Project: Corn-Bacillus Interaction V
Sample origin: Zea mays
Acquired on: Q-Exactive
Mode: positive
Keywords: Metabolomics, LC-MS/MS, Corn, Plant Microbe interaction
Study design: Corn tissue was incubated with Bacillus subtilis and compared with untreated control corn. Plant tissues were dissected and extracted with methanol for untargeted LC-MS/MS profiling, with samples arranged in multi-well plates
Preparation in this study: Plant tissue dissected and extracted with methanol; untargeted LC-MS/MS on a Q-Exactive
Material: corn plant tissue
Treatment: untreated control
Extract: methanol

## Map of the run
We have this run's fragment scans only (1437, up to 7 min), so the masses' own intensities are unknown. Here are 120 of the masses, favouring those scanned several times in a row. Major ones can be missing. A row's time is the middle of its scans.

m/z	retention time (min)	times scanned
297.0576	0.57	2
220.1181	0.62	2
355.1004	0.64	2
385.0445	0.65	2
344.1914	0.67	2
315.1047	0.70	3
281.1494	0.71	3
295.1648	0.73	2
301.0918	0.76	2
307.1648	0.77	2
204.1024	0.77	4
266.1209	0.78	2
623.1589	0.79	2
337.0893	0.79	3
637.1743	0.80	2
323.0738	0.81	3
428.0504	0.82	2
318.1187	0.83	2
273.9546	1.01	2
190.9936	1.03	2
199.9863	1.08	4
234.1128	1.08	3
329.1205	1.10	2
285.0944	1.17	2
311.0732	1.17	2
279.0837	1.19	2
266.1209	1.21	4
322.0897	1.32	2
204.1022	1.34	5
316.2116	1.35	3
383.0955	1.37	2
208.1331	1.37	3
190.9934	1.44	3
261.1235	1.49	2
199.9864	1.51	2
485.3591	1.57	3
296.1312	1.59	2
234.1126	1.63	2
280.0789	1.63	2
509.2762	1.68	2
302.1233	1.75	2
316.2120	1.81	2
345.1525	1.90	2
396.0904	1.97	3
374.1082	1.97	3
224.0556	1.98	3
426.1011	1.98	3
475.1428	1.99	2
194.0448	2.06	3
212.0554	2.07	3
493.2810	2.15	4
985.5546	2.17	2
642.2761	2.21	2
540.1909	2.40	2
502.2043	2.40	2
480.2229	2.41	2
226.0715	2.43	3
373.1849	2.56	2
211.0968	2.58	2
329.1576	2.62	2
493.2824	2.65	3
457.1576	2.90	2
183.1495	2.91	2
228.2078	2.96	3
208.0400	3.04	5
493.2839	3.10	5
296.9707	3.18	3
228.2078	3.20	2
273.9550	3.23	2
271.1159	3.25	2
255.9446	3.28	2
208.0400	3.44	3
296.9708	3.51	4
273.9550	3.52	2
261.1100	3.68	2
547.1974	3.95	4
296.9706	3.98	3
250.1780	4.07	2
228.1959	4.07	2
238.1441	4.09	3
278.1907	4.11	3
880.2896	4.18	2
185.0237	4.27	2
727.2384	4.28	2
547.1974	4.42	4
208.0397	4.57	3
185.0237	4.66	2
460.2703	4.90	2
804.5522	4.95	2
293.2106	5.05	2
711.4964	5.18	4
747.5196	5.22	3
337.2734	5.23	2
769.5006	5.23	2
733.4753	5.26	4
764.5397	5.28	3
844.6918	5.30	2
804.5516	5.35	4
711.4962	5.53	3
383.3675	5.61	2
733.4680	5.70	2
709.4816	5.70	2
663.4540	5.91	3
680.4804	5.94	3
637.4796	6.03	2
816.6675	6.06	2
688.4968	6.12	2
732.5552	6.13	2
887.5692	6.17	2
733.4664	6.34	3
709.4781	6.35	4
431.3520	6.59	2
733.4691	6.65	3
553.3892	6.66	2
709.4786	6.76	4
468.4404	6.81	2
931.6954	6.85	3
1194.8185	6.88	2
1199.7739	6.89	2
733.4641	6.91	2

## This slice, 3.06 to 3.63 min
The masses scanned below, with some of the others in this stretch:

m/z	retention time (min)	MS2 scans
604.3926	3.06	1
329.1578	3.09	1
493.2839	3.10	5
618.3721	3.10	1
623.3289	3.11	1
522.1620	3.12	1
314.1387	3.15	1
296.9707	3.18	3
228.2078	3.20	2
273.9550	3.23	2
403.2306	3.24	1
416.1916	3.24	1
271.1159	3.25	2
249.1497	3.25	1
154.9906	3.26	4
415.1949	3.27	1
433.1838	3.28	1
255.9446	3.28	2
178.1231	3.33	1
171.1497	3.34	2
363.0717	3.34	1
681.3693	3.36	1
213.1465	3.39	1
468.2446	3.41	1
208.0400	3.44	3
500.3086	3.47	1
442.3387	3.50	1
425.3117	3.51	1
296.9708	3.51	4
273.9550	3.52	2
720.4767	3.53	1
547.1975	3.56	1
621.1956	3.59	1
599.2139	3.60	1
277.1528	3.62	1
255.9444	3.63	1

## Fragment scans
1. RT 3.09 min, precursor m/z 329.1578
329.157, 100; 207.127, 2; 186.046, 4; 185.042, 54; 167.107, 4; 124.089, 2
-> C14H26NaO7+; most likely C14H26O7 as [M+Na]+. No structure assigned.
Assigned peaks:
- 167.107: C10H15O2+
- 185.042: C6H10NaO5+
- 329.157: C14H26NaO7+ precursor

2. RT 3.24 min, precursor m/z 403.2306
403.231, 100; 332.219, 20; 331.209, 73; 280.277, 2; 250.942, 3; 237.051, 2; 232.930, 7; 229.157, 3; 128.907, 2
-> C18H36NaO8+; most likely C18H36O8 as [M+Na]+. No structure assigned.
Possible structures for C18H36O8 [M+Na]+ (probability):
- CCC(C)COCCOCCOCCOCCOCCOCCC(=O)O (0.24)
- CC(O)COC(C)COC(C)COC(C)COC(C)COCCC(=O)O (0.23)
- CCCCCOCCOCCOCCOCCOCCOCCC(=O)O (0.04)
- something else (0.49)
Assigned peaks:
- 331.209: C15H32NaO6+ (loss of C3H4O2)
- 403.231: C18H36NaO8+ precursor

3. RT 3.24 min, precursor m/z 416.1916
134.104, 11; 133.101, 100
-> C19H30NO9+; most likely C19H26O9 as [M+NH4]+. No structure assigned. A better scan would help confirm this.
Possible structures for C19H26O9 [M+NH4]+ (probability):
- CC(C)c1ccc(COC2OC(COC(=O)CC(=O)O)C(O)C(O)C2O)cc1 (in silico) (0.14)
- something else (0.86)
Assigned peaks:
- 133.101: C10H13+

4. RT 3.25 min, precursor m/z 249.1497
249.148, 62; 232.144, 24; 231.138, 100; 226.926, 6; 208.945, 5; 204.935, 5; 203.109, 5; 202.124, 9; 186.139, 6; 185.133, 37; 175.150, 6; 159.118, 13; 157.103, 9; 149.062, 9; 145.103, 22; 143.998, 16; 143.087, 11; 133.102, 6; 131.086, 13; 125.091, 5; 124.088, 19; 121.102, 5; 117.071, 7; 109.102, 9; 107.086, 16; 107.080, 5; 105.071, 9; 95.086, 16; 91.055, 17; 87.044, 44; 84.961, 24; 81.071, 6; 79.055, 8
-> Ion formula C15H21O3+; adduct and structure open.
Assigned peaks:
- 79.055: C6H7+
- 81.071: C6H9+
- 87.044: C4H7O2+
- 91.055: C7H7+
- 95.086: C7H11+
- 105.071: C8H9+
- 107.086: C8H11+
- 109.102: C8H13+
- 117.071: C9H9+
- 121.102: C9H13+
- 131.086: C10H11+
- 133.102: C10H13+
- 159.118: C12H15+ (loss of C3H6O3)
- 185.133: C14H17+ (loss of CH2O2 + H2O)
- 231.138: C15H19O2+ (loss of H2O)
- 249.148: C15H21O3+ precursor

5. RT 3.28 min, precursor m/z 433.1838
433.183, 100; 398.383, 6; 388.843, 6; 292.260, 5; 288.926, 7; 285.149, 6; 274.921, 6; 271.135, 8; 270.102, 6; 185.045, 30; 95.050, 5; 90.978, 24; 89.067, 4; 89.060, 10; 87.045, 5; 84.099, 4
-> Best ion formula, uncertain: C21H30NaO8+.
Possible structures for C21H30O8 [M+Na]+ (probability):
- CC(C(=O)OC1OC(CO)C(O)C(O)C1O)=C1CC2(C)C(=CC1=O)CCCC2C (0.07)
- C=C(C(=O)OC1OC(CO)C(O)C(O)C1O)C1CCC(=C)C2CC(O)C(=C)C2C1 (0.04)
- C=C(C(=O)OC1OC(CO)C(O)C(O)C1O)C1CCC2(C)CCC(=O)C(C)=C2C1 (0.03)
- something else (0.86)
Assigned peaks:
- 87.045: C4H7O2+
- 89.060: C4H9O2+
- 95.050: C6H7O+
- 185.045: C8H9O5+
- 271.135: C17H19O3+
- 285.149: C18H21O3+
- 433.183: C21H30NaO8+ precursor

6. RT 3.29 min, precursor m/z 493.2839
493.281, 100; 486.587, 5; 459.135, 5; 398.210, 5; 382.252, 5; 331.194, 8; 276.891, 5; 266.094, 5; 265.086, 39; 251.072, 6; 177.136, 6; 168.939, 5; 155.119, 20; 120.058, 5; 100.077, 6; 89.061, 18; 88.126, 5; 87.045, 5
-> C28H37N4O4+; most likely C28H36N4O4 as [M+H]+. No structure assigned. A better scan would help confirm this.
Possible structures for C28H36N4O4 [M+H]+ (probability):
- O=C1C2c3cc(ccc3OC2c2ccc(O)cc2)C2CC(O)=NCCCN1CCCCNCCCN2 (0.27)
- O=C1CC2NCCCCNCCCN(CCCN1)C(=O)C1c3cc2ccc3OC1c1ccc(O)cc1 (0.06)
- O=C1CC2NCCCNCCCCN(CCCN1)C(=O)C=Cc1ccc(O)c(c1)Oc1ccc2cc1 (0.06)
- O=C1CC2NCCCNCCCCN(CCCN1)C(=O)C1c3c(cccc32)OC1c1ccc(O)cc1 (0.05)
- something else (0.56)
Assigned peaks:
- 87.045: C4H7O2+
- 100.077: C5H10NO+
- 120.058: C8H8O+•
- 251.072: C16H11O3+
- 265.086: C17H13O3+
- 382.252: C25H34O3+•
- 493.281: C28H37N4O4+ precursor

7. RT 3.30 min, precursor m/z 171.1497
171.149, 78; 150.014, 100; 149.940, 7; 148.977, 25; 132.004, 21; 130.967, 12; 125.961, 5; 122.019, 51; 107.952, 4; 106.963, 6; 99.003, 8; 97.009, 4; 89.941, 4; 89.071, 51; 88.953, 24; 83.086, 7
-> Best ion formula, uncertain: C9H19N2O+. This spectrum alone may not be enough to confirm it. Some main peaks are unassigned, so the spectrum may be mixed.

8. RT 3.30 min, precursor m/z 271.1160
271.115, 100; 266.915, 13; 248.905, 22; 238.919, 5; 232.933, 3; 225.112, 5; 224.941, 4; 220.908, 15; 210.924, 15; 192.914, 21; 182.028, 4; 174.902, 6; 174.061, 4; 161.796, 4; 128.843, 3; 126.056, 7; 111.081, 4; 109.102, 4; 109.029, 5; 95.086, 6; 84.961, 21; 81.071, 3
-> Likely inorganic or metal-containing ion.

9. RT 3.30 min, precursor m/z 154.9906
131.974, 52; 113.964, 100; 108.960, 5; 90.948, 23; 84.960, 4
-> Likely inorganic or metal-containing ion.

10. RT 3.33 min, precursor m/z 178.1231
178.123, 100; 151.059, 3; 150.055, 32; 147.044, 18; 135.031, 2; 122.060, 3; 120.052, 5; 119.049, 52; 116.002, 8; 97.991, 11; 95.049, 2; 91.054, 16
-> Ion formula C11H16NO+; adduct and structure open.

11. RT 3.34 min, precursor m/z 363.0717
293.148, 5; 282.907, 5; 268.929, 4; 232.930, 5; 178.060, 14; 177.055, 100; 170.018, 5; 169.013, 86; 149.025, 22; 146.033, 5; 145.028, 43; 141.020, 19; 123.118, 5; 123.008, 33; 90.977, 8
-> C17H15O9+; most likely C17H14O9 as [M+H]+. No structure assigned.
Assigned peaks:
- 145.028: C9H5O2+
- 169.013: C7H5O5+
- 177.055: C10H9O3+

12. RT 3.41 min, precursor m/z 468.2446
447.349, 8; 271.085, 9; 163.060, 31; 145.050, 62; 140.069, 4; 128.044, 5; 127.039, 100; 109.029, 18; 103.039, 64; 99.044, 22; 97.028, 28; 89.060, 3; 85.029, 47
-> C20H38NO11+; most likely C20H34O11 as [M+NH4]+. No structure assigned.
Assigned peaks:
- 85.029: C4H5O2+
- 97.028: C5H5O2+
- 99.044: C5H7O2+
- 103.039: C4H7O3+
- 109.029: C6H5O2+
- 127.039: C6H7O3+
- 145.050: C6H9O4+
- 163.060: C6H11O5+

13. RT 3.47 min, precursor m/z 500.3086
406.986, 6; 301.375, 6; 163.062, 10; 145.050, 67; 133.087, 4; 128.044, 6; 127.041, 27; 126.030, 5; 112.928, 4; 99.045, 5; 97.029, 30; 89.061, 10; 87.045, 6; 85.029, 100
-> C22H46NO11+; most likely C22H42O11 as [M+NH4]+. No structure assigned.
Possible structures for C22H42O11 [M+NH4]+ (probability):
- decyl beta-maltopyranoside, CCCCCCCCCCOC1OC(CO)C(OC2OC(CO)C(O)C(O)C2O)C(O)C1O (0.09)
- CCCCCCCCCCOC1OC(CO)C(O)C(O)C1OC1OC(CO)C(O)C(O)C1O (0.07)
- something else (0.84)
Assigned peaks:
- 85.029: C4H5O2+
- 87.045: C4H7O2+
- 89.061: C4H9O2+
- 97.029: C5H5O2+
- 145.050: C6H9O4+

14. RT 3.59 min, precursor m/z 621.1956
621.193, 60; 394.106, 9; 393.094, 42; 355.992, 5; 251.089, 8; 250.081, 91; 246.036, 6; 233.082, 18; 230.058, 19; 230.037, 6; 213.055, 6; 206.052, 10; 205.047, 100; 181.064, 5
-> C31H34NaO12+; most likely C31H34O12 as [M+Na]+. No structure assigned.
Possible structures for C31H34O12 [M+Na]+ (probability):
- COc1cc(C(O)C(CO)Oc2c(OC)cc(C3Oc4c(O)cc(C=CC=O)cc4C3CO)cc2OC)cc(OC)c1O (in silico) (0.12)
- COc1cc(C(O)C(CO)Oc2c(OC)cc(C3Oc4c(OC)cc(C=CC(=O)O)cc4C3CO)cc2OC)ccc1O (in silico) (0.03)
- something else (0.85)
Assigned peaks:
- 181.064: C11H10NaO+
- 205.047: C9H10NaO4+
- 213.055: C13H9O3+
- 230.058: C13H10O4+•
- 233.082: C13H13O4+
- 250.081: C11H15NaO5+•
- 251.089: C11H16NaO5+
- 393.094: C20H18NaO7+
- 621.193: C31H34NaO12+ precursor

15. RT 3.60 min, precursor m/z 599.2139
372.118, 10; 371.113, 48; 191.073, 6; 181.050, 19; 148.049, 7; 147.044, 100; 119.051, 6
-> Appears at about the same time as scan 14, and the two masses fit one molecule, C31H34O12, as [M+Na]+ there and [M+H]+ here. The ion is then C31H35O12+.
Assigned peaks:
- 147.044: C9H7O2+
- 181.050: C9H9O4+
- 371.113: C20H19O7+

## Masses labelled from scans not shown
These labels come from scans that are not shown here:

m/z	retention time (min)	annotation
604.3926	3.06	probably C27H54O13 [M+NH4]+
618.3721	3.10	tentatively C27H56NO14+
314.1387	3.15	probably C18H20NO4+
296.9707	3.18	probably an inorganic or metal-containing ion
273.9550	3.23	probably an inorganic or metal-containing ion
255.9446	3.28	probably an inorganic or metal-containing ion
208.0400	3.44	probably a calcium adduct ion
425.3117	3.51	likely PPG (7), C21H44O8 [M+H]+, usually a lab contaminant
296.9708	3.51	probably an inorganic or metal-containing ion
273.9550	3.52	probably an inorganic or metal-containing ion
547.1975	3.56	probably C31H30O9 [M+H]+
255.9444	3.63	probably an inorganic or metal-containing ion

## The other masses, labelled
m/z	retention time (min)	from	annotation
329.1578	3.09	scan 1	probably C14H26O7 [M+Na]+
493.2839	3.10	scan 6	probably C28H36N4O4 [M+H]+
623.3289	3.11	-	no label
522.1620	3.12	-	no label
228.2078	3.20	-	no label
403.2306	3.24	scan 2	probably C18H36O8 [M+Na]+
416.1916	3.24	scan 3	probably C19H26O9 [M+NH4]+
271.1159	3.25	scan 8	probably an inorganic or metal-containing ion
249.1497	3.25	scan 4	C15H21O3+
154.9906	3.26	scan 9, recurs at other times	probably an inorganic or metal-containing ion (perhaps background, or a peak's tail)
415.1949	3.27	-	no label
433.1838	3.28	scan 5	tentatively C21H30NaO8+
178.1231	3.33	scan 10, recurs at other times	probably C11H16NO+ (perhaps background, or a peak's tail)
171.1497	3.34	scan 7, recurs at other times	tentatively C9H19N2O+ (the spectrum may be mixed) (perhaps background, or a peak's tail)
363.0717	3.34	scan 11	probably C17H14O9 [M+H]+
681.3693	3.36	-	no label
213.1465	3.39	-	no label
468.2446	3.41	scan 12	probably C20H34O11 [M+NH4]+
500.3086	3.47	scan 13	probably C22H42O11 [M+NH4]+
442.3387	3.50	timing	probably [M+NH4]+ of the molecule that gives 425.3117 (likely PPG (7)), usually a lab contaminant
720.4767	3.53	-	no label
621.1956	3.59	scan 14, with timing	probably [M+Na]+ of the molecule that gives 599.2139 (C31H34O12)
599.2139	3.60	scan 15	probably C31H34O12 [M+H]+
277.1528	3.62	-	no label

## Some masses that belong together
- At 3.51 min, 2 masses probably come from one molecule, likely PPG (7) (C21H44O8), usually a lab contaminant: 425.3117 [M+H]+ and 442.3387 [M+NH4]+.
- At 3.60 min, 2 masses probably come from one molecule, C31H34O12: 599.2139 [M+H]+ and 621.1956 [M+Na]+.